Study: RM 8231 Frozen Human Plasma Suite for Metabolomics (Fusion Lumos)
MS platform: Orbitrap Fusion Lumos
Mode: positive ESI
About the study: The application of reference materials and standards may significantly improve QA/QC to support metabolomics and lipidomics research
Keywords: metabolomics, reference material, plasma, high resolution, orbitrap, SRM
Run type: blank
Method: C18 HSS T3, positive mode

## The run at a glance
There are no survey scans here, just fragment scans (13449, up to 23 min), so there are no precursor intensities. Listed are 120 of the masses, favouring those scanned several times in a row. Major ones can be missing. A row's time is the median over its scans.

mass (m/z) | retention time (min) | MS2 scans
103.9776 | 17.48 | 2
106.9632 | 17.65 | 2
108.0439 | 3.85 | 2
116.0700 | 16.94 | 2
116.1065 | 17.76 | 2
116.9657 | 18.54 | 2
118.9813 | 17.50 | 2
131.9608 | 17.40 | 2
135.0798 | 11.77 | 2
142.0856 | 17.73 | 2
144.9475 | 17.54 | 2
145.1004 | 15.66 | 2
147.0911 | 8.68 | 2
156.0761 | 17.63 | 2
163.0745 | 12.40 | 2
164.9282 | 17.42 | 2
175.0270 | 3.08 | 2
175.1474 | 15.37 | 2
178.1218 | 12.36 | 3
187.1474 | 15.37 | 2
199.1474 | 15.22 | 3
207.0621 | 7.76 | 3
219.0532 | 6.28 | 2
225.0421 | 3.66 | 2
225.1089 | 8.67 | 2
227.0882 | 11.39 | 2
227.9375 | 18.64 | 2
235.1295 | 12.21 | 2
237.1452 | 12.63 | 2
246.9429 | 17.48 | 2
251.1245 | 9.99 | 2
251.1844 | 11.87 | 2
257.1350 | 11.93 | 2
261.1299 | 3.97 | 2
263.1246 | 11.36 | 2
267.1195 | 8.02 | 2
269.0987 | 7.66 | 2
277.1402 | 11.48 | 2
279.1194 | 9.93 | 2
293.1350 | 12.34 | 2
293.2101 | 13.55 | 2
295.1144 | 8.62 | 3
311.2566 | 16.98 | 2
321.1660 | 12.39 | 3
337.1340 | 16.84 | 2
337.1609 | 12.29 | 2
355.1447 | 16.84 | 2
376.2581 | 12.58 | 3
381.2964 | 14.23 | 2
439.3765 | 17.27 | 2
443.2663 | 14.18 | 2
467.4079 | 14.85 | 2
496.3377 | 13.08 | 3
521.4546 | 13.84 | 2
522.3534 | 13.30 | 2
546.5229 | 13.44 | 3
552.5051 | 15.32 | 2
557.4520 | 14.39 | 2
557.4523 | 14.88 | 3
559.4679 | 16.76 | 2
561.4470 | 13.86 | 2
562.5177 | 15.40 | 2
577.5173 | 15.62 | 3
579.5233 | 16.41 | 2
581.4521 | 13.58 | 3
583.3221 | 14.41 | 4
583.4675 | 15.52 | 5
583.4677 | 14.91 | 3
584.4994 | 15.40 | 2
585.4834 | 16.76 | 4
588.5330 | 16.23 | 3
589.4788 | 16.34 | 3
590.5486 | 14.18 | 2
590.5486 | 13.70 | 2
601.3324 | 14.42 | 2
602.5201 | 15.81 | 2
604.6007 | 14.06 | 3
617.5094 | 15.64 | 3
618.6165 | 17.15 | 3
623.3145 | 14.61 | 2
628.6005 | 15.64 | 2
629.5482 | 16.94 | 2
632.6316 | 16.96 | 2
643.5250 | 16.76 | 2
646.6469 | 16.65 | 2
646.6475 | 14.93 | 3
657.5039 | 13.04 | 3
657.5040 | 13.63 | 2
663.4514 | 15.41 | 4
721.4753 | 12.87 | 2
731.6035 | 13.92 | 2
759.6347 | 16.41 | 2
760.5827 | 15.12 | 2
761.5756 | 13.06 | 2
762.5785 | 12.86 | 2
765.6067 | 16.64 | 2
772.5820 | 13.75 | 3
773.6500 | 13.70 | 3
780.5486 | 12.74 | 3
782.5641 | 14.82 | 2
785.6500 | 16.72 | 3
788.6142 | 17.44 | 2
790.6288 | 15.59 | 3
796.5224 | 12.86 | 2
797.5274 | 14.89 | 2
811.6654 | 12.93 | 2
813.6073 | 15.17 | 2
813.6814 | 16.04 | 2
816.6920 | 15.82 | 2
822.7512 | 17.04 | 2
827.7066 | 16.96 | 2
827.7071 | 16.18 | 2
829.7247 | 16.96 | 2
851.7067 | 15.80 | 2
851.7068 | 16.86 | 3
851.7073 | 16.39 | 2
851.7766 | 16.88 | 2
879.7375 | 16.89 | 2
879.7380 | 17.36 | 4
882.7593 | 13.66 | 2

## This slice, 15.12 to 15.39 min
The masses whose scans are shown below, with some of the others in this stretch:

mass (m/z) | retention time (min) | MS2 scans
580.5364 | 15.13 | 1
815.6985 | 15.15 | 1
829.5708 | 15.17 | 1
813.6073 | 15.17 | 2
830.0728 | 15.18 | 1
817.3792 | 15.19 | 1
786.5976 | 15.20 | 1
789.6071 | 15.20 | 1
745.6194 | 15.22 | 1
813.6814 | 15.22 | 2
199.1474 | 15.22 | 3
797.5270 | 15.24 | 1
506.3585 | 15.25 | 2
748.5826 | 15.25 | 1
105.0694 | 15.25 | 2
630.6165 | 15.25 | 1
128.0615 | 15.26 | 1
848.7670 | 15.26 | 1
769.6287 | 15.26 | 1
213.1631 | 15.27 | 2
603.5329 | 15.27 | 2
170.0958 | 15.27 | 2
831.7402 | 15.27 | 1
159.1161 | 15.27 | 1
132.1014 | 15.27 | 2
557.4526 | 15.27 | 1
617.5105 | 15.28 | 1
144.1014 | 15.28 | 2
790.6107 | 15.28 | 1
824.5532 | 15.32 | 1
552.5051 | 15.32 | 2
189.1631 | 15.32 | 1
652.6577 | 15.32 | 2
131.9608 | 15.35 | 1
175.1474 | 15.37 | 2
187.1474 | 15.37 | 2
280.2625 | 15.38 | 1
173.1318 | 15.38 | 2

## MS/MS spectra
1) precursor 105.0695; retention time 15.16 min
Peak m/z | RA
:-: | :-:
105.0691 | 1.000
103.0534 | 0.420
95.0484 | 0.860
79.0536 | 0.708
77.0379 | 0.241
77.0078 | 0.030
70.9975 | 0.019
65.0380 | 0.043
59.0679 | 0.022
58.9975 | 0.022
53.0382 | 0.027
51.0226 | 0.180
Composition C8H9+; not identified further.

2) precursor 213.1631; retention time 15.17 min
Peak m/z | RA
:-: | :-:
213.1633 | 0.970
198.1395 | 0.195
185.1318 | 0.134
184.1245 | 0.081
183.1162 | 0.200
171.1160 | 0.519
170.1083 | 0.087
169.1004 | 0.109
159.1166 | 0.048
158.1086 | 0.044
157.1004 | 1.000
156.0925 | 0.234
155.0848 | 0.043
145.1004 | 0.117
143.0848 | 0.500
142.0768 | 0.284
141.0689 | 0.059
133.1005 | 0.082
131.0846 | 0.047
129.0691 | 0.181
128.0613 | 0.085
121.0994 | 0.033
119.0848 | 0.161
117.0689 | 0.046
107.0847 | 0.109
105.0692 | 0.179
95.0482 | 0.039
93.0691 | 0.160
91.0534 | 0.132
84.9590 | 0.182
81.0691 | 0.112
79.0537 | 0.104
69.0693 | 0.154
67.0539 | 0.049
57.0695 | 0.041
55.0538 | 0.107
Composition C16H21+; not identified further.
Peak formulas, by exact mass:
213.1633 C16H21+ precursor
198.1395 C15H18+•
185.1318 C14H17+ loss of C2H4
183.1162 C14H15+ loss of C2H6
171.1160 C13H15+ loss of C3H6
169.1004 C13H13+ loss of C3H8
159.1166 C12H15+ loss of C4H6
157.1004 C12H13+ loss of C4H8
156.0925 C12H12+•
155.0848 C12H11+ loss of C4H10
145.1004 C11H13+ loss of C5H8
143.0848 C11H11+ loss of C5H10
142.0768 C11H10+•
141.0689 C11H9+ loss of C5H12
133.1005 C10H13+ loss of C6H8
131.0846 C10H11+ loss of C6H10
129.0691 C10H9+ loss of C6H12
119.0848 C9H11+ loss of C7H10
117.0689 C9H9+ loss of C7H12
107.0847 C8H11+
105.0692 C8H9+
93.0691 C7H9+
91.0534 C7H7+
81.0691 C6H9+
79.0537 C6H7+
69.0693 C5H9+
67.0539 C5H7+
57.0695 C4H9+
55.0538 C4H7+

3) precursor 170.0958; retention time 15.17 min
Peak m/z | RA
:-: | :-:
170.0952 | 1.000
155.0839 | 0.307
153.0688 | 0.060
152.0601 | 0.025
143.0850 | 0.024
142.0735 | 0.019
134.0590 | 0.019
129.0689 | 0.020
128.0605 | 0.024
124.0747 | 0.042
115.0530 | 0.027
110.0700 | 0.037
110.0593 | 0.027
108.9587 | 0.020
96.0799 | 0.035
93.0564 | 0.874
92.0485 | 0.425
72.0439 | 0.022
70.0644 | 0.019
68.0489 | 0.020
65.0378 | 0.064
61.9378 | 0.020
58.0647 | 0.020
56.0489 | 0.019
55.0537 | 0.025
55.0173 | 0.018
Composition C12H12N+; not identified further.
Peak formulas, by exact mass:
170.0952 C12H12N+ precursor
153.0688 C12H9+ loss of NH3
93.0564 C6H7N+•
92.0485 C6H6N+ loss of C6H6
65.0378 C5H5+

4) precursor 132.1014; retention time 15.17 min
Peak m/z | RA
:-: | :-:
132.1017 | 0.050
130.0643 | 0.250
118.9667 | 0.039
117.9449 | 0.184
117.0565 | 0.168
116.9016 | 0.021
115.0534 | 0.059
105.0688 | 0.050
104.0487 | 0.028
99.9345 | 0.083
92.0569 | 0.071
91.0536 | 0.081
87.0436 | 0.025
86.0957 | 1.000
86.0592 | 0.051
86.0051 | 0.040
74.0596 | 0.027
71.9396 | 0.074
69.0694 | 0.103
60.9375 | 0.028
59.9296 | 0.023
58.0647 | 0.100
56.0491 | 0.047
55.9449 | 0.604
Likely formula C6H13NO2 ([M+H]+, ion C6H14NO2+).

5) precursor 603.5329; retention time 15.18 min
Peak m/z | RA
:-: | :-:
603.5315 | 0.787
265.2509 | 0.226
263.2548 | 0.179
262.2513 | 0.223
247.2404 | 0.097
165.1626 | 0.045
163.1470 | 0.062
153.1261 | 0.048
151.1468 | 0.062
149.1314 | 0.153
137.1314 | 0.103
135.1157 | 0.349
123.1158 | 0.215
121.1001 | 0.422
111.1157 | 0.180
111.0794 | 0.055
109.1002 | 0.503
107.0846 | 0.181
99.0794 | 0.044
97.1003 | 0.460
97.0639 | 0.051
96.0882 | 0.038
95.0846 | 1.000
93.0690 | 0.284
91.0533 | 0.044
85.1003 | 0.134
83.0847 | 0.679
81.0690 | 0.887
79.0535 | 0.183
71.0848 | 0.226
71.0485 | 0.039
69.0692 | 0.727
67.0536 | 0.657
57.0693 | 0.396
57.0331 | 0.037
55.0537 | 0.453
Likely formula C39H72O5 ([M+H-H2O]+, ion C39H71O4+). Class: Glycerolipids.
Peak formulas, by exact mass:
603.5315 C39H71O4+ precursor
265.2509 C18H33O+
247.2404 C18H31+
165.1626 C12H21+
163.1470 C12H19+
153.1261 C10H17O+
151.1468 C11H19+
149.1314 C11H17+
137.1314 C10H17+
135.1157 C10H15+
123.1158 C9H15+
121.1001 C9H13+
111.1157 C8H15+
111.0794 C7H11O+
109.1002 C8H13+
107.0846 C8H11+
99.0794 C6H11O+
97.1003 C7H13+
97.0639 C6H9O+
95.0846 C7H11+
93.0690 C7H9+
91.0533 C7H7+
85.1003 C6H13+
83.0847 C6H11+
81.0690 C6H9+
79.0535 C6H7+
71.0848 C5H11+
69.0692 C5H9+
67.0536 C5H7+
57.0693 C4H9+
55.0537 C4H7+

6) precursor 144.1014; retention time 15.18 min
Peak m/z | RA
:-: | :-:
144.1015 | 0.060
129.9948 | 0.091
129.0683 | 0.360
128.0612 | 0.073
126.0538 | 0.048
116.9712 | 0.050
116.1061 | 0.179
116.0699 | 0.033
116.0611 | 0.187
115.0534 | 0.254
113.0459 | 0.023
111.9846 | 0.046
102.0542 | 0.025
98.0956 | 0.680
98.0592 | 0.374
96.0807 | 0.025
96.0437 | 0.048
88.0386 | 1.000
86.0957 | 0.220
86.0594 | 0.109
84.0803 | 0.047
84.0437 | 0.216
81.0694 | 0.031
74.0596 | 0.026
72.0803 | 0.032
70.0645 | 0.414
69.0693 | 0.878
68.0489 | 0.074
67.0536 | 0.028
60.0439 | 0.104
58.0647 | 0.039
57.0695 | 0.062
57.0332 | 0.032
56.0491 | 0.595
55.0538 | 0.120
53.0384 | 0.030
Composition C7H14NO2+; not identified further.
Peak formulas, by exact mass:
144.1015 C7H14NO2+ precursor
116.1061 C6H14NO+ loss of CO
98.0956 C6H12N+ loss of CH2O2
98.0592 C5H8NO+ loss of C2H6O
96.0437 C5H6NO+
88.0386 C3H6NO2+ loss of C4H8
86.0957 C5H12N+ loss of C2H2O2
86.0594 C4H8NO+ loss of C3H6O
84.0803 C5H10N+ loss of C2H4O2
84.0437 C4H6NO+ loss of C3H8O
70.0645 C4H8N+ loss of C3H6O2
69.0693 C5H9+ loss of C2H5NO2
68.0489 C4H6N+ loss of C3H8O2
60.0439 C2H6NO+ loss of C5H8O
57.0695 C4H9+ loss of C3H5NO2
56.0491 C3H6N+ loss of C4H8O2
55.0538 C4H7+ loss of C3H7NO2

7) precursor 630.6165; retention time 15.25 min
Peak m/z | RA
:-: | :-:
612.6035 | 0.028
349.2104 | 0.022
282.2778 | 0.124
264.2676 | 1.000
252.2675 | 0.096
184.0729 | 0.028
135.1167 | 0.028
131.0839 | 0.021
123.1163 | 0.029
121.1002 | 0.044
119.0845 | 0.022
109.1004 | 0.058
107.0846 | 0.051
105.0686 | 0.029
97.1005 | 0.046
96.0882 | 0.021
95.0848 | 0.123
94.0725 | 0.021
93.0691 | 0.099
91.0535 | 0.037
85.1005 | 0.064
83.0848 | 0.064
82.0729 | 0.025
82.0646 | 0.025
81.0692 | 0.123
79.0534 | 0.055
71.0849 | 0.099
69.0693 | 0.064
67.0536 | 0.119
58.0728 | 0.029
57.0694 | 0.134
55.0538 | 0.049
Cer 18:1;O2/24:1, C42H81NO3, [M+H-H2O]+; ceramide by its class-specific fragments.
Peak formulas, by exact mass:
282.2778 C18H36NO+
252.2675 C17H34N+
121.1002 C9H13+
109.1004 C8H13+
107.0846 C8H11+
97.1005 C7H13+
95.0848 C7H11+
93.0691 C7H9+
85.1005 C6H13+
83.0848 C6H11+
81.0692 C6H9+
79.0534 C6H7+
71.0849 C5H11+
69.0693 C5H9+
67.0536 C5H7+
57.0694 C4H9+
55.0538 C4H7+

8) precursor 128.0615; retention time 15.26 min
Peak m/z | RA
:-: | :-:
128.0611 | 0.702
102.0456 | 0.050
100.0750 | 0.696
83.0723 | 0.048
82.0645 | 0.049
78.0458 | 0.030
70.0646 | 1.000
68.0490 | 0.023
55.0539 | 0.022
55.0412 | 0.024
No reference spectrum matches. No confident formula.

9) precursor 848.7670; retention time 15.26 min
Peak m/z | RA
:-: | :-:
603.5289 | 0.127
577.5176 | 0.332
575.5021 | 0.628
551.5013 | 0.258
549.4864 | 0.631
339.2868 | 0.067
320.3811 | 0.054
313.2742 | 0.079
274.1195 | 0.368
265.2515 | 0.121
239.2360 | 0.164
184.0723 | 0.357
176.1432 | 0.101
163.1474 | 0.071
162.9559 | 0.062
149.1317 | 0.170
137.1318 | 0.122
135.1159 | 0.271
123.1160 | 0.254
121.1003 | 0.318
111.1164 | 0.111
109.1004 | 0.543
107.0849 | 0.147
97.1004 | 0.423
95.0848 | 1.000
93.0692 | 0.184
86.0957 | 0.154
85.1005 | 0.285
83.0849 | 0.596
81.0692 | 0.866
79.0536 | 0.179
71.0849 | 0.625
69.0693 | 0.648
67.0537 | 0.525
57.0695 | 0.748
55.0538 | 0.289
Precursor ion composition C53H102NO6+; no structure assigned.
Peak formulas, by exact mass:
603.5289 C39H71O4+
551.5013 C35H67O4+
339.2868 C21H39O3+
265.2515 C18H33O+
239.2360 C16H31O+
163.1474 C12H19+
149.1317 C11H17+
137.1318 C10H17+
135.1159 C10H15+
123.1160 C9H15+
121.1003 C9H13+
111.1164 C8H15+
109.1004 C8H13+
107.0849 C8H11+
97.1004 C7H13+
95.0848 C7H11+
93.0692 C7H9+
86.0957 C5H12N+
85.1005 C6H13+
83.0849 C6H11+
81.0692 C6H9+
79.0536 C6H7+
71.0849 C5H11+
69.0693 C5H9+
67.0537 C5H7+
57.0695 C4H9+
55.0538 C4H7+

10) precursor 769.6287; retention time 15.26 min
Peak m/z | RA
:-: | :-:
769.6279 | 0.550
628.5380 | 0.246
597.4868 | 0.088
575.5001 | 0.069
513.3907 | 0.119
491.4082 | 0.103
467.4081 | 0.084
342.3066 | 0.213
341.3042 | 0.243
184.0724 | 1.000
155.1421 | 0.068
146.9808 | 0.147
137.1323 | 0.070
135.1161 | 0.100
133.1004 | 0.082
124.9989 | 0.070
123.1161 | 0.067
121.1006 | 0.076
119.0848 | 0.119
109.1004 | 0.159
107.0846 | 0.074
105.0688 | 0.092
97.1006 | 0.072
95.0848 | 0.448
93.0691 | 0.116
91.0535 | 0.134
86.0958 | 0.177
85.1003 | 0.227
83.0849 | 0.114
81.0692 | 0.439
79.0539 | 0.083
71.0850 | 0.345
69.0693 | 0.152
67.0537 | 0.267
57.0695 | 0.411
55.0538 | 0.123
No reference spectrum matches. No confident formula. Fragments with one fitting formula: 155.1421 C10H19O+, 135.1161 C10H15+, 133.1004 C10H13+, 123.1161 C9H15+, 121.1006 C9H13+, 119.0848 C9H11+, 109.1004 C8H13+, 107.0846 C8H11+, 105.0688 C8H9+, 97.1006 C7H13+, 95.0848 C7H11+, 93.0691 C7H9+, 91.0535 C7H7+, 86.0958 C5H12N+, 85.1003 C6H13+, 83.0849 C6H11+, 81.0692 C6H9+, 79.0539 C6H7+, 71.0850 C5H11+, 69.0693 C5H9+, 67.0537 C5H7+, 57.0695 C4H9+, 55.0538 C4H7+.

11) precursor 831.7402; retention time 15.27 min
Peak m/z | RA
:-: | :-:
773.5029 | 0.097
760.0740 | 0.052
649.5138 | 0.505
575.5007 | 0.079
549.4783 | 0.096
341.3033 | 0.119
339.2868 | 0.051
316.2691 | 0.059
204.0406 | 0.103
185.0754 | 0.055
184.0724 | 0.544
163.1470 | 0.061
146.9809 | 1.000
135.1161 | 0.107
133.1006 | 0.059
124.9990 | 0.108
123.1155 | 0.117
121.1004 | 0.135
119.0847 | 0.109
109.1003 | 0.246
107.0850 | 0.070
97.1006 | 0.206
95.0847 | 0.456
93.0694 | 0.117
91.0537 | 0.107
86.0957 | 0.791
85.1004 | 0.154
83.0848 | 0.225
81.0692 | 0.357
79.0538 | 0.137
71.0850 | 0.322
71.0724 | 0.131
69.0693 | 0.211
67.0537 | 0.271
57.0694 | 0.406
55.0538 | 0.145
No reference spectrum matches. No confident formula. Fragments with one fitting formula: 163.1470 C12H19+, 135.1161 C10H15+, 133.1006 C10H13+, 123.1155 C9H15+, 121.1004 C9H13+, 119.0847 C9H11+, 109.1003 C8H13+, 107.0850 C8H11+, 97.1006 C7H13+, 95.0847 C7H11+, 93.0694 C7H9+, 91.0537 C7H7+, 86.0957 C5H12N+, 85.1004 C6H13+, 83.0848 C6H11+, 81.0692 C6H9+, 79.0538 C6H7+, 71.0850 C5H11+, 69.0693 C5H9+, 67.0537 C5H7+, 57.0694 C4H9+, 55.0538 C4H7+.

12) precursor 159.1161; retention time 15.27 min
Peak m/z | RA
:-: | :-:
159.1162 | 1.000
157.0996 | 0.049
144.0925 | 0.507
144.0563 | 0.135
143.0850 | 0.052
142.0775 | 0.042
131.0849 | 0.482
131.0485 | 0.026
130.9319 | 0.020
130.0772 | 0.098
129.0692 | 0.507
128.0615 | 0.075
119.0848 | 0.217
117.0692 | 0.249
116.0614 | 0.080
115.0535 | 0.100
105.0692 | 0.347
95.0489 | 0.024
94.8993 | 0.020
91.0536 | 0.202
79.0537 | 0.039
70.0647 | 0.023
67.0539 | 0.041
Composition C12H15+; not identified further.
Peak formulas, by exact mass:
159.1162 C12H15+ precursor
144.0925 C11H12+•
143.0850 C11H11+ loss of CH4
131.0849 C10H11+ loss of C2H4
130.0772 C10H10+•
129.0692 C10H9+ loss of C2H6
119.0848 C9H11+ loss of C3H4
117.0692 C9H9+ loss of C3H6
116.0614 C9H8+•
115.0535 C9H7+ loss of C3H8
105.0692 C8H9+ loss of C4H6
91.0536 C7H7+ loss of C5H8
79.0537 C6H7+ loss of C6H8
67.0539 C5H7+ loss of C7H8

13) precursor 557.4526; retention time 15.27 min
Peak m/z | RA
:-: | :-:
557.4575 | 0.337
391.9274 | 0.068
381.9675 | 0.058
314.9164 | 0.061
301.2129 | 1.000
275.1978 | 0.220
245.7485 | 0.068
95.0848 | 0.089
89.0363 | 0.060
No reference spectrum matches. Candidate ion formulas, none certain: C36H61O4+ 0.27. Fragments with one fitting formula: 95.0848 C7H11+.

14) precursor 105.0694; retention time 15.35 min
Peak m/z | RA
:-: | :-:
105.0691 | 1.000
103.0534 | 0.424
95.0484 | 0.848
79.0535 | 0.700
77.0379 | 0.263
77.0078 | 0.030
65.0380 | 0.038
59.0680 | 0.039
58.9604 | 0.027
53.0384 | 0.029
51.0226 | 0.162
Composition C8H9+; not identified further. Possibly formed in the source.

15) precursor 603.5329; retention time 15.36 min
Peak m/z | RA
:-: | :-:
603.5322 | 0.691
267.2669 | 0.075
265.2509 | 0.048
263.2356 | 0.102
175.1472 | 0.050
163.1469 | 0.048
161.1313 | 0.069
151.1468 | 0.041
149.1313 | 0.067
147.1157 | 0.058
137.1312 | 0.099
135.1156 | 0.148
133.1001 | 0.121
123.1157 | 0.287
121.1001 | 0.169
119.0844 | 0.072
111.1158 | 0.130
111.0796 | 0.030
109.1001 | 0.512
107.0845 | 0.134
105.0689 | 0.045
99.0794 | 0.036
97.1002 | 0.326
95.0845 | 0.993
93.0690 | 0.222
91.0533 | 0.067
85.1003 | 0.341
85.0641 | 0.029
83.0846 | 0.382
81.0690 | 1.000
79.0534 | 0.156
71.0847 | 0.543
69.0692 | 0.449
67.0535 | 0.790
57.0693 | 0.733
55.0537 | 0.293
Likely formula C39H72O5 ([M+H-H2O]+, ion C39H71O4+). Class: Glycerolipids.
Peak formulas, by exact mass:
603.5322 C39H71O4+ precursor
267.2669 C18H35O+
265.2509 C18H33O+
263.2356 C18H31O+
175.1472 C13H19+
163.1469 C12H19+
161.1313 C12H17+
151.1468 C11H19+
149.1313 C11H17+
147.1157 C11H15+
137.1312 C10H17+
135.1156 C10H15+
133.1001 C10H13+
123.1157 C9H15+
121.1001 C9H13+
119.0844 C9H11+
111.1158 C8H15+
109.1001 C8H13+
107.0845 C8H11+
105.0689 C8H9+
97.1002 C7H13+
95.0845 C7H11+
93.0690 C7H9+
91.0533 C7H7+
85.1003 C6H13+
83.0846 C6H11+
81.0690 C6H9+
79.0534 C6H7+
71.0847 C5H11+
69.0692 C5H9+
67.0535 C5H7+
57.0693 C4H9+
55.0537 C4H7+

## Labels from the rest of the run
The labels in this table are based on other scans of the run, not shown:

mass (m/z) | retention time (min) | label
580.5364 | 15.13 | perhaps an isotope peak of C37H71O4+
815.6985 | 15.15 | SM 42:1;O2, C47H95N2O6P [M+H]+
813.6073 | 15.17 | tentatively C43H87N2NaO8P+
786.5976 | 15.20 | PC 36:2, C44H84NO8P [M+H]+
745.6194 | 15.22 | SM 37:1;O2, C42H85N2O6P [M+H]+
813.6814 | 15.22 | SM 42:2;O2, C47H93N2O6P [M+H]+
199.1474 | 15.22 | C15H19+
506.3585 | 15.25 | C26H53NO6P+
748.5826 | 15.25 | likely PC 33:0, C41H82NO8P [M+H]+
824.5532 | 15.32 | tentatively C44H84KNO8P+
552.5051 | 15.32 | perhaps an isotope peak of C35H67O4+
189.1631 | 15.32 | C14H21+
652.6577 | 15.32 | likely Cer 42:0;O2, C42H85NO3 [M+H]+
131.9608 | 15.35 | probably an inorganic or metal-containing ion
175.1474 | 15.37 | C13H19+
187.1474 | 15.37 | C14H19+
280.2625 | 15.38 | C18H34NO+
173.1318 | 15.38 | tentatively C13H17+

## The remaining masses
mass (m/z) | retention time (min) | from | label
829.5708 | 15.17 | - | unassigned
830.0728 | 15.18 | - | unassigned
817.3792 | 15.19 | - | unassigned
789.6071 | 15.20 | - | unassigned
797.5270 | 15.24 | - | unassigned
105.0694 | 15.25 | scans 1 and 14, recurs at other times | probably C8H9+ (perhaps background, or a peak's tail)
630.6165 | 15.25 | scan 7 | Cer 18:1;O2/24:1, C42H81NO3 [M+H-H2O]+
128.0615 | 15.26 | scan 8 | unassigned
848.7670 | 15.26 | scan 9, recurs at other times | C53H102NO6+ (perhaps background, or a peak's tail)
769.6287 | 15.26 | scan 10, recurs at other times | unassigned (perhaps background, or a peak's tail)
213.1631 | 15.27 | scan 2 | C16H21+
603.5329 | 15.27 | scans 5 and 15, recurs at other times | probably C39H72O5 [M+H-H2O]+ (perhaps background, or a peak's tail)
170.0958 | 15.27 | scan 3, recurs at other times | C12H12N+ (perhaps background, or a peak's tail)
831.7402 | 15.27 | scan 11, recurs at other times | unassigned (perhaps background, or a peak's tail)
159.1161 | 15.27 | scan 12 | C12H15+
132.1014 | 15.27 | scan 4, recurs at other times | probably C6H13NO2 [M+H]+ (perhaps background, or a peak's tail)
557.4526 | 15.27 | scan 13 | unassigned
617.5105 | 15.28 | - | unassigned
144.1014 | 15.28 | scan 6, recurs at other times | C7H14NO2+ (perhaps background, or a peak's tail)
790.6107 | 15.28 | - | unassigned